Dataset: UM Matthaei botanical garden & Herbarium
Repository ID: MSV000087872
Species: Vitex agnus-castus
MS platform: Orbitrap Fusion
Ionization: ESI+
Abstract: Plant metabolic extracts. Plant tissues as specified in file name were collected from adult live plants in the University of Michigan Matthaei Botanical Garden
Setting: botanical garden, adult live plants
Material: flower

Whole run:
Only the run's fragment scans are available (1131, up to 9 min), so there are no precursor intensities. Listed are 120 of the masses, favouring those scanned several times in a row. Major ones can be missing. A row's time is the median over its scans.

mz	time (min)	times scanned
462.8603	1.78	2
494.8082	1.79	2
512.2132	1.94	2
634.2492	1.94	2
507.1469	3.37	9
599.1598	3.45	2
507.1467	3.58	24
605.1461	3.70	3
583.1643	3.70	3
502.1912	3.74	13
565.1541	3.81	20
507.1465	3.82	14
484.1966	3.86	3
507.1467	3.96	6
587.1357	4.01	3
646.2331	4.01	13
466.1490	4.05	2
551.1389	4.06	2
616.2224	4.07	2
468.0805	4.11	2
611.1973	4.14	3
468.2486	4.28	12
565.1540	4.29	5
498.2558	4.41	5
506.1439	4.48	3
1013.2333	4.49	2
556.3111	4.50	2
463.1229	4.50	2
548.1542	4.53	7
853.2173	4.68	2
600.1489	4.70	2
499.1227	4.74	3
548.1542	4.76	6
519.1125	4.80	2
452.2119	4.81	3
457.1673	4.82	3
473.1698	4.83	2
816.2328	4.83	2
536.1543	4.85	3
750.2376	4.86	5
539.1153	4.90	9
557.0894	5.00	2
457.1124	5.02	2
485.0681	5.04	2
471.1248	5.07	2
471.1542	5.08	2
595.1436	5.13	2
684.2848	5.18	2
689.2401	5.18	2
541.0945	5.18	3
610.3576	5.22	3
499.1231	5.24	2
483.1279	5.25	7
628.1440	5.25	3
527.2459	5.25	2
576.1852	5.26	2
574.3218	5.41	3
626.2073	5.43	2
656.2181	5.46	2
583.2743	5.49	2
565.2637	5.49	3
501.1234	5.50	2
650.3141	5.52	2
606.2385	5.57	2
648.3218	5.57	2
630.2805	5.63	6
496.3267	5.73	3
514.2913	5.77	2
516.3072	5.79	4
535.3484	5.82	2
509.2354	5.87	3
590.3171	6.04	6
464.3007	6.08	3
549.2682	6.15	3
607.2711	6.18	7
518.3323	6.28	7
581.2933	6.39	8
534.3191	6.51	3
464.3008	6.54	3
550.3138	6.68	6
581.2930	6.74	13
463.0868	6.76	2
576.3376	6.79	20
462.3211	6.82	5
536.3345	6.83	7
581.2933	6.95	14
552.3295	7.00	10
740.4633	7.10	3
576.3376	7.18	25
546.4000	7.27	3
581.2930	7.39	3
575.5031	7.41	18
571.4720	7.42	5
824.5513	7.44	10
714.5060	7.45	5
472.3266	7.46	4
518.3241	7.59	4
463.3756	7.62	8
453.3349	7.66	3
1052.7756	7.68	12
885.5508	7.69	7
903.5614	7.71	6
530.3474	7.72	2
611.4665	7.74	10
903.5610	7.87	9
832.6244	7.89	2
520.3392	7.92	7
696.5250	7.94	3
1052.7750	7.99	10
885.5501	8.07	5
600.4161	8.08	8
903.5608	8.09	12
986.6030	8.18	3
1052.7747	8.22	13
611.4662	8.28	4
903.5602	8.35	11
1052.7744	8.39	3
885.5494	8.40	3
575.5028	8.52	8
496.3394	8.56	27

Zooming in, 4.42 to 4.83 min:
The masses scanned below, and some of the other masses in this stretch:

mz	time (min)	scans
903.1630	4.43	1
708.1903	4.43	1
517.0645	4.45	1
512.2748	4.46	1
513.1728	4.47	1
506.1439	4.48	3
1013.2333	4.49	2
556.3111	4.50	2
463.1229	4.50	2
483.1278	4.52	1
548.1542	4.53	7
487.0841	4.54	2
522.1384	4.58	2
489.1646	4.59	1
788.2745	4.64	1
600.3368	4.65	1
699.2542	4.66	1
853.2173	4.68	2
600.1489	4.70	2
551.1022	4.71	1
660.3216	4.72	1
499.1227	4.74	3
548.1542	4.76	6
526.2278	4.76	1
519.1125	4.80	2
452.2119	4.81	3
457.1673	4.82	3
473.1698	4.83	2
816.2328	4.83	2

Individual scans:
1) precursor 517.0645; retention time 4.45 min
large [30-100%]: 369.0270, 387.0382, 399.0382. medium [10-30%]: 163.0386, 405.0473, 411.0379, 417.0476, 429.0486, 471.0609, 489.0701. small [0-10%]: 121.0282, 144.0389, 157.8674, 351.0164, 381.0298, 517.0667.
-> Precursor loses CO to 489.0701, CH2O2 to 471.0609. Candidate ion formulas, none certain: C14H22NaO19+ 0.40; C20H21O14S+ 0.23. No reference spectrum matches.

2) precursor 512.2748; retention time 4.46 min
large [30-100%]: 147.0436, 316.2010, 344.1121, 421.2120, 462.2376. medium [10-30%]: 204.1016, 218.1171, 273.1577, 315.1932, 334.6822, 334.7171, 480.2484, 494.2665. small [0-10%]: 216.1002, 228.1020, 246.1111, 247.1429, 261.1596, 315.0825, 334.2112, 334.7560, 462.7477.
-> Precursor loses CH4O to 480.2484, C3H9NO2 to 421.2120. Candidate ion formulas, none certain: C28H38N3O6+ 0.29. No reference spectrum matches.

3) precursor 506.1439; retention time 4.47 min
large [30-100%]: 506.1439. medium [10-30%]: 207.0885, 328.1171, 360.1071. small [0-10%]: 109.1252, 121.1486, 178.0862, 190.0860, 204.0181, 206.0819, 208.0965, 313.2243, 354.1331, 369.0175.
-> Candidate ion formulas, none certain: C27H24NO9+ 0.65. If right, neutral C27H23NO9, [M+H]+. Assuming C27H24NO9+: assigned ions: 360.1071 C18H18NO7+, 354.1331 C20H20NO5+, 328.1171 C18H18NO5+, 208.0965 C11H14NO3+, 190.0860 C11H12NO2+, 178.0862 C10H12NO2+. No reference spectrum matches.

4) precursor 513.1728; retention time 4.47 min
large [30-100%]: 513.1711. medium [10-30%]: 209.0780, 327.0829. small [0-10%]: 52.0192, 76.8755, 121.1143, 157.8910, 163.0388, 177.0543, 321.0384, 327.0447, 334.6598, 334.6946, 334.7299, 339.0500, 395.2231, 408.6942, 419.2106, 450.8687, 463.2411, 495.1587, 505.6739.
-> Ion formula probably C25H30NaO10+. Estimated probability 0.79.
Assigned peaks: 163.0388 C9H7O3+; 177.0543 C10H9O3+; 209.0780 C9H14NaO4+; 321.0384 C16H10NaO6+ (C9H20O4 lost); 327.0829 C16H16NaO6+ (C9H14O4 lost); 513.1711 precursor

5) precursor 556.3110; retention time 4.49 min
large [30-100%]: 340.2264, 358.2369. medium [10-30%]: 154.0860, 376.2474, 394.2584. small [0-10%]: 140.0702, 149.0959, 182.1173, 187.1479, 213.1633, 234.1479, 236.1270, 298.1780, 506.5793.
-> Likely formula C28H45NO10 ([M+H]+, ion C28H46NO10+). Estimated probability 0.71.
Assigned peaks: 140.0702 C7H10NO2+; 149.0959 C10H13O+; 154.0860 C8H12NO2+; 182.1173 C10H16NO2+; 187.1479 C14H19+; 234.1479 C14H20NO2+; 236.1270 C13H18NO3+; 340.2264 C19H32O5+•; 358.2369 C22H32NO3+ (C6H14O7 lost); 376.2474 C22H34NO4+ (C6H12O6 lost); 394.2584 C22H36NO5+ (C6H10O5 lost)

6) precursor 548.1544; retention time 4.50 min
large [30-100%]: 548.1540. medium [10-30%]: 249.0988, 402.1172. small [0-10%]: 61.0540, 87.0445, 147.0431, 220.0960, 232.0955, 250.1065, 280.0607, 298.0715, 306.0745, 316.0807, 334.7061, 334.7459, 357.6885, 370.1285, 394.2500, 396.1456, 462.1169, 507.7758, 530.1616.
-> Small ions: 87.0445 C4H7O2+. Candidate ion formulas, none certain: C29H26NO10+ 0.47. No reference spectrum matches.

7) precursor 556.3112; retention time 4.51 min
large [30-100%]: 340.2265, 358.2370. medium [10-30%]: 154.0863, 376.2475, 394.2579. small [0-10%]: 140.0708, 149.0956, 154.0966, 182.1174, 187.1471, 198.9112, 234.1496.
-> Likely formula C28H45NO10 ([M+H]+, ion C28H46NO10+). Estimated probability 0.71.
Assigned peaks: 140.0708 C7H10NO2+; 149.0956 C10H13O+; 154.0863 C8H12NO2+; 182.1174 C10H16NO2+; 234.1496 C14H20NO2+; 358.2370 C22H32NO3+ (C6H14O7 lost); 376.2475 C22H34NO4+ (C6H12O6 lost); 394.2579 C22H36NO5+ (C6H10O5 lost)

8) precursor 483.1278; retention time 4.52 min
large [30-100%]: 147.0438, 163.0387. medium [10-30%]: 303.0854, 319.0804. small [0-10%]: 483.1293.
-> Composition C25H23O10+; not identified further. Estimated probability 1.00.
Assigned peaks: 147.0438 C9H7O2+; 163.0387 C9H7O3+; 303.0854 C16H15O6+ (C9H8O4 lost); 319.0804 C16H15O7+ (C9H8O3 lost); 483.1293 precursor

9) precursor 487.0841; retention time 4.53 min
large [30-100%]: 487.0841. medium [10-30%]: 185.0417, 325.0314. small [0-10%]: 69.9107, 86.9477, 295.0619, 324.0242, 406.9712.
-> Tentatively Hyperoside, O=c1c(OC2OC(CO)C(O)C(O)C2O)c(-c2ccc(O)c(O)c2)oc2cc(O)cc(O)c12 or a related isomer (C21H20O12, [M+Na]+). Estimated probability 0.65. Likely class: Flavonoids.
Assigned peaks: 185.0417 C6H10NaO5+; 324.0242 C15H9NaO7+•; 325.0314 C15H10NaO7+ (C6H10O5 lost); 487.0841 precursor

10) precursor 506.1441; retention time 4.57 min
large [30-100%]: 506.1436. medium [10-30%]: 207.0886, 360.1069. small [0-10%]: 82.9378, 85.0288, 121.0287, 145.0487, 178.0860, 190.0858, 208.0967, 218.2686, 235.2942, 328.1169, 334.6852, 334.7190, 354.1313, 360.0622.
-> Ion formula probably C27H24NO9+. Another ion of the same compound would help confirm this. Estimated probability 0.62.
Assigned peaks: 85.0288 C4H5O2+; 178.0860 C10H12NO2+; 190.0858 C11H12NO2+; 207.0886 C11H13NO3+•; 208.0967 C11H14NO3+; 328.1169 C18H18NO5+ (C9H6O4 lost); 360.1069 C18H18NO7+ (C9H6O2 lost); 506.1436 precursor

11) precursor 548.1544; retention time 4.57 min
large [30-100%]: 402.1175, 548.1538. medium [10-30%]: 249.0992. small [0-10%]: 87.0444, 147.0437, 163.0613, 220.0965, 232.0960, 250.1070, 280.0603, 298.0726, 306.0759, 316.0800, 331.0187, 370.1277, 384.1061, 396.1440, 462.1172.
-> Small ions: 87.0444 C4H7O2+. Candidate ion formulas, none certain: C29H26NO10+ 0.49. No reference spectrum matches.

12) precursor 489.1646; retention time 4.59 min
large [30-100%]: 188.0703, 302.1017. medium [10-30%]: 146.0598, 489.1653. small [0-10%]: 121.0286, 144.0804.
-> Ion formula probably C27H25N2O7+. A better scan would help confirm this. Estimated probability 0.65.
Assigned peaks: 146.0598 C9H8NO+; 188.0703 C11H10NO2+; 302.1017 C16H16NO5+ (C11H9NO2 lost); 489.1653 precursor

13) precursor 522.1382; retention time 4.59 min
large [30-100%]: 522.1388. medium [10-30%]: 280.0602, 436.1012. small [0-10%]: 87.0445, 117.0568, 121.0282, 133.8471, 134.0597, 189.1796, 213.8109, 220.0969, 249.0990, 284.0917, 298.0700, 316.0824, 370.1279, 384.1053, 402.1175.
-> Ion formula probably C25H25NNaO10+. Another ion of the same compound would help confirm this. Estimated probability 0.59.
Assigned peaks: 87.0445 C4H7O2+; 121.0282 C7H5O2+; 134.0597 C8H8NO+; 220.0969 C12H14NO3+; 249.0990 C13H15NO4+•; 280.0602 C16H10NO4+; 284.0917 C16H14NO4+; 316.0824 C16H14NO6+; 384.1053 C18H19NNaO7+ (C7H6O3 lost); 522.1388 precursor

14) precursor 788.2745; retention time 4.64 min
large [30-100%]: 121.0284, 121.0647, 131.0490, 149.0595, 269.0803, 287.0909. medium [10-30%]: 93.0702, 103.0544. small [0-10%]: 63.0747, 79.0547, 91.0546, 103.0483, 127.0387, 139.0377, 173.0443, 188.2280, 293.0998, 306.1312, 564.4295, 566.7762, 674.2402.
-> Tentatively niruride, CC(=O)OCC1OC(OC2(COC(C)=O)OC(COC(=O)C=Cc3ccccc3)C(O)C2OC(=O)C=Cc2ccccc2)C(OC(C)=O)C(O)C1OC(C)=O or a related isomer (C38H42O17, [M+NH4]+). Estimated probability 0.56.
Assigned peaks: 93.0702 C7H9+; 103.0544 C8H7+; 121.0284 C7H5O2+; 121.0647 C8H9O+; 127.0387 C6H7O3+; 131.0490 C9H7O+; 149.0595 C9H9O2+; 173.0443 C7H9O5+; 269.0803 C16H13O4+; 287.0909 C16H15O5+

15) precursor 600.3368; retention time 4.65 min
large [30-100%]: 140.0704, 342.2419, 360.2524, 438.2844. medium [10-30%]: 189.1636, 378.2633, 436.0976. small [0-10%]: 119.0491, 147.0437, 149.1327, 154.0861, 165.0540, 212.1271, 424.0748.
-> Precursor loses C6H10O5 to 438.2844. Candidate ion formulas, none certain: C30H50NO11+ 0.55. Assuming C30H50NO11+: peaks explained: 438.2844 C24H40NO6+, 378.2633 C22H36NO4+, 360.2524 C22H34NO3+, 342.2419 C22H32NO2+, 189.1636 C14H21+, 154.0861 C8H12NO2+, 149.1327 C11H17+, 147.0437 C9H7O2+. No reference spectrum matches.

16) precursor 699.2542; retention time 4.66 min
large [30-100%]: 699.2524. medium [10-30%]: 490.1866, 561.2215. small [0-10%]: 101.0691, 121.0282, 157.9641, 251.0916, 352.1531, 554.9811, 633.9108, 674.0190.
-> Ion formula probably C36H41O14+. The selected precursor is its M+2 isotope peak.

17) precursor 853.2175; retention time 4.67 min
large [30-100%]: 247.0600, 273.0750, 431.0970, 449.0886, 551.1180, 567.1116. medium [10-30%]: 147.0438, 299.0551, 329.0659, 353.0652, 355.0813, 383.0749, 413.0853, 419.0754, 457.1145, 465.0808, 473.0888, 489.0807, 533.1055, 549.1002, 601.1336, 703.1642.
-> Likely formula C41H40O20 ([M+H]+, ion C41H41O20+). Estimated probability 0.82.
Assigned peaks: 147.0438 C9H7O2+; 247.0600 C13H11O5+; 273.0750 C15H13O5+; 299.0551 C16H11O6+; 329.0659 C17H13O7+; 353.0652 C19H13O7+; 355.0813 C19H15O7+; 383.0749 C20H15O8+; 413.0853 C21H17O9+; 419.0754 C23H15O8+; 431.0970 C21H19O10+; 449.0886 C24H17O9+; 457.1145 C23H21O10+; 465.0808 C24H17O10+; 473.0888 C26H17O9+; 489.0807 C26H17O10+; 533.1055 C28H21O11+; 549.1002 C28H21O12+; 551.1180 C28H23O12+; 567.1116 C28H23O13+; 601.1336 C32H25O12+; 703.1642 C36H31O15+ (C5H10O5 lost)

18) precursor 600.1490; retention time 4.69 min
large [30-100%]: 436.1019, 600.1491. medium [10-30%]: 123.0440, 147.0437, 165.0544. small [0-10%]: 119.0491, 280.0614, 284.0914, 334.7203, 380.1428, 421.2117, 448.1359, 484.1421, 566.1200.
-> Candidate ion formulas, none certain: C32H26NO11+ 0.33. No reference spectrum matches.

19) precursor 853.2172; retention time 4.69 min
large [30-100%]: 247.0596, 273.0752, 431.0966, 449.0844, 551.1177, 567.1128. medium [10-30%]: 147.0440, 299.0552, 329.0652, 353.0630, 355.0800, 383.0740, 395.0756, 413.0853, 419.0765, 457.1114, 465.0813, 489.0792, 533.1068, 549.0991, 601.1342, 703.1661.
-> Likely formula C41H40O20 ([M+H]+, ion C41H41O20+). Estimated probability 0.82.
Assigned peaks: 147.0440 C9H7O2+; 247.0596 C13H11O5+; 273.0752 C15H13O5+; 299.0552 C16H11O6+; 329.0652 C17H13O7+; 355.0800 C19H15O7+; 395.0756 C21H15O8+; 413.0853 C21H17O9+; 419.0765 C23H15O8+; 431.0966 C21H19O10+; 457.1114 C23H21O10+; 465.0813 C24H17O10+; 533.1068 C28H21O11+; 551.1177 C28H23O12+; 567.1128 C28H23O13+; 601.1342 C32H25O12+; 703.1661 C36H31O15+ (C5H10O5 lost)

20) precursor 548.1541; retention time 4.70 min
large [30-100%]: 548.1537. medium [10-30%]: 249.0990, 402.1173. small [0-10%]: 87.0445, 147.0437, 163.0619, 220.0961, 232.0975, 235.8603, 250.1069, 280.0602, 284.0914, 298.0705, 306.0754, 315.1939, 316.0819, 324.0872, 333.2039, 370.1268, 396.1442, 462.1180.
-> Small ions: 87.0445 C4H7O2+. Candidate ion formulas, none certain: C29H26NO10+ 0.37. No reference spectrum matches.

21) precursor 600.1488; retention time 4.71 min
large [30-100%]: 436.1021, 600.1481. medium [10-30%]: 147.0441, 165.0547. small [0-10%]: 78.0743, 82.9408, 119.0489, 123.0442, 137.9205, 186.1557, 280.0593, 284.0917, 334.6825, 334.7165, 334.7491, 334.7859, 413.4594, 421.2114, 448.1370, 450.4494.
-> Small ions: 123.0442 C7H7O2+. Candidate ion formulas, none certain: C32H26NO11+ 0.18. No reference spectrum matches.

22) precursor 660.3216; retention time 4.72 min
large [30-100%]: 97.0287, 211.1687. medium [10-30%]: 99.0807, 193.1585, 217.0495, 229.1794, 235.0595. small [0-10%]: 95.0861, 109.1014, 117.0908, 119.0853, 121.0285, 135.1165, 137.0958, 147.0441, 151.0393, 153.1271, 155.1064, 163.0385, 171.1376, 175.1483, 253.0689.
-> Likely formula C31H46O14 ([M+NH4]+, ion C31H50NO14+). Estimated probability 0.99.
Candidates for C31H46O14 [M+NH4]+, with the chance of each: CC(O)C=CC1(O)C(C)CC(OC2OC(CO)C(O)C(O)C2OC2OCC(O)(COC(=O)c3ccc(O)cc3)C2O)CC1(C)C, p=0.10; CC(CCC1(O)C(C)CC(=O)CC1(C)C)OC1OC(COC2OCC(O)(COC(=O)c3ccc(O)cc3)C2O)C(O)C(O)C1O (in silico), p=0.03; other, p=0.87
Assigned peaks: 97.0287 C5H5O2+; 99.0807 C6H11O+; 121.0285 C7H5O2+; 135.1165 C10H15+; 147.0441 C9H7O2+; 153.1271 C10H17O+; 155.1064 C9H15O2+; 175.1483 C13H19+; 193.1585 C13H21O+; 211.1687 C13H23O2+; 217.0495 C12H9O4+; 229.1794 C13H25O3+; 235.0595 C12H11O5+

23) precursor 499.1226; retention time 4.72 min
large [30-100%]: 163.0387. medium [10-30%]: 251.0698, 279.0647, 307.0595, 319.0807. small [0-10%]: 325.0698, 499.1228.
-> Composition C25H23O11+; not identified further. Estimated probability 1.00.
Candidates, with the chance of each: Isochlorogenic acid A, O=C(C=Cc1ccc(O)c(O)c1)OC1CC(O)(C(=O)O)CC(OC(=O)C=Cc2ccc(O)c(O)c2)C1O as [M+H-H2O]+, p=0.22; Cynarin, O=C(C=Cc1ccc(O)c(O)c1)OC1CC(OC(=O)C=Cc2ccc(O)c(O)c2)(C(=O)O)CC(O)C1O as [M+H-H2O]+, p=0.15; O=C(C=Cc1ccc(O)c(O)c1)OC1C=C(C(=O)O)CC(OC(=O)C=Cc2ccc(O)c(O)c2)C1O as [M+H]+, p=0.10; 3,4-Dicaffeoyl-1,5-quinolactone, O=C(C=Cc1ccc(O)c(O)c1)OC1CC2(O)CC(OC2=O)C1OC(=O)C=Cc1ccc(O)c(O)c1 as [M+H]+, p=0.10; O=C(C=Cc1ccc(O)c(O)c1)OC1CC(C(=O)O)=CC(O)C1OC(=O)C=Cc1ccc(O)c(O)c1 as [M+H]+ (in silico), p=0.04; other, p=0.39
Assigned peaks: 163.0387 C9H7O3+; 251.0698 C16H11O3+; 279.0647 C17H11O4+; 307.0595 C18H11O5+ (C7H12O6 lost); 319.0807 C16H15O7+ (C9H8O4 lost); 499.1228 precursor

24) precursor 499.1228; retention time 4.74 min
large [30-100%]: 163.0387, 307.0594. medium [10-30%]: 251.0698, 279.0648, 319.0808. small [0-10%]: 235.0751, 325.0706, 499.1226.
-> Composition C25H23O11+; not identified further. Estimated probability 1.00.
Candidates, with the chance of each: Isochlorogenic acid A, O=C(C=Cc1ccc(O)c(O)c1)OC1CC(O)(C(=O)O)CC(OC(=O)C=Cc2ccc(O)c(O)c2)C1O as [M+H-H2O]+, p=0.22; Cynarin, O=C(C=Cc1ccc(O)c(O)c1)OC1CC(OC(=O)C=Cc2ccc(O)c(O)c2)(C(=O)O)CC(O)C1O as [M+H-H2O]+, p=0.15; O=C(C=Cc1ccc(O)c(O)c1)OC1C=C(C(=O)O)CC(OC(=O)C=Cc2ccc(O)c(O)c2)C1O as [M+H]+, p=0.10; 3,4-Dicaffeoyl-1,5-quinolactone, O=C(C=Cc1ccc(O)c(O)c1)OC1CC2(O)CC(OC2=O)C1OC(=O)C=Cc1ccc(O)c(O)c1 as [M+H]+, p=0.10; O=C(C=Cc1ccc(O)c(O)c1)OC1CC(C(=O)O)=CC(O)C1OC(=O)C=Cc1ccc(O)c(O)c1 as [M+H]+ (in silico), p=0.04; other, p=0.39
Assigned peaks: 163.0387 C9H7O3+; 251.0698 C16H11O3+; 279.0648 C17H11O4+; 307.0594 C18H11O5+ (C7H12O6 lost); 319.0808 C16H15O7+ (C9H8O4 lost); 499.1226 precursor

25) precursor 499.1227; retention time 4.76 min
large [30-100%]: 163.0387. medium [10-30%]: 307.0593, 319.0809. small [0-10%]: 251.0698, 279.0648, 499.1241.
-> Composition C25H23O11+; not identified further. Estimated probability 1.00.
Candidates, with the chance of each: Isochlorogenic acid A, O=C(C=Cc1ccc(O)c(O)c1)OC1CC(O)(C(=O)O)CC(OC(=O)C=Cc2ccc(O)c(O)c2)C1O as [M+H-H2O]+, p=0.22; Cynarin, O=C(C=Cc1ccc(O)c(O)c1)OC1CC(OC(=O)C=Cc2ccc(O)c(O)c2)(C(=O)O)CC(O)C1O as [M+H-H2O]+, p=0.15; O=C(C=Cc1ccc(O)c(O)c1)OC1C=C(C(=O)O)CC(OC(=O)C=Cc2ccc(O)c(O)c2)C1O as [M+H]+, p=0.10; 3,4-Dicaffeoyl-1,5-quinolactone, O=C(C=Cc1ccc(O)c(O)c1)OC1CC2(O)CC(OC2=O)C1OC(=O)C=Cc1ccc(O)c(O)c1 as [M+H]+, p=0.10; O=C(C=Cc1ccc(O)c(O)c1)OC1CC(C(=O)O)=CC(O)C1OC(=O)C=Cc1ccc(O)c(O)c1 as [M+H]+ (in silico), p=0.04; other, p=0.39
Assigned peaks: 163.0387 C9H7O3+; 251.0698 C16H11O3+; 279.0648 C17H11O4+; 307.0593 C18H11O5+ (C7H12O6 lost); 319.0809 C16H15O7+ (C9H8O4 lost); 499.1241 precursor

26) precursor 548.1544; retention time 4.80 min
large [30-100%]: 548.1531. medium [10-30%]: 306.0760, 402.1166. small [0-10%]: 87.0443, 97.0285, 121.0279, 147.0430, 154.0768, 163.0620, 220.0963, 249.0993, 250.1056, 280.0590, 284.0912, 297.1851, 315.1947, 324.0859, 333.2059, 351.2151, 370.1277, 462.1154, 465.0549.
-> Small ions: 97.0285 C5H5O2+, 87.0443 C4H7O2+. No formula scored well. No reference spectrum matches.

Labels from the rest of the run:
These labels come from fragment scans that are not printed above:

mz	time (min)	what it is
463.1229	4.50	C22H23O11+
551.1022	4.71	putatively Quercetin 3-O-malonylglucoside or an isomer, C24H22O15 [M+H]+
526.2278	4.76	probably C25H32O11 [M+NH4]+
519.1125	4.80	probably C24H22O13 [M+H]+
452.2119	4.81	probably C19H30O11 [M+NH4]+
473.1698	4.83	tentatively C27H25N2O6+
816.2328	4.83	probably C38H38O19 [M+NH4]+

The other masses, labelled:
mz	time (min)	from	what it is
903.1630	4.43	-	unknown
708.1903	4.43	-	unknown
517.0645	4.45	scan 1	unknown
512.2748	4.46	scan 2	unknown
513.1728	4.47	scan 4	tentatively C25H30NaO10+
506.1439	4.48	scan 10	tentatively C27H24NO9+
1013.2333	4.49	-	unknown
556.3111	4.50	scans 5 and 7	probably C28H45NO10 [M+H]+
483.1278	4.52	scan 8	C25H23O10+
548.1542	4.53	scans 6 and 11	unknown
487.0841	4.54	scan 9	tentatively Hyperoside or an isomer, C21H20O12 [M+Na]+
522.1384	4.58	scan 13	tentatively C25H25NNaO10+
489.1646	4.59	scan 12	tentatively C27H25N2O7+
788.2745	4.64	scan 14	tentatively niruride or an isomer, C38H42O17 [M+NH4]+
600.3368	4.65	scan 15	unknown
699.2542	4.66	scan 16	perhaps an isotope peak of C36H41O14+
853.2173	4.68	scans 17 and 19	probably C41H40O20 [M+H]+
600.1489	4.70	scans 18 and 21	unknown
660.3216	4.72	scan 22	probably C31H46O14 [M+NH4]+
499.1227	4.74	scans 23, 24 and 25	C25H23O11+
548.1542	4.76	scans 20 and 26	unknown
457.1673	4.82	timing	probably [M+Na]+ of the molecule that gives 452.2119 (C19H30O11)

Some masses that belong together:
- At 4.81 min, 2 masses probably come from one molecule, C19H30O11: 452.2119 [M+NH4]+ and 457.1673 [M+Na]+.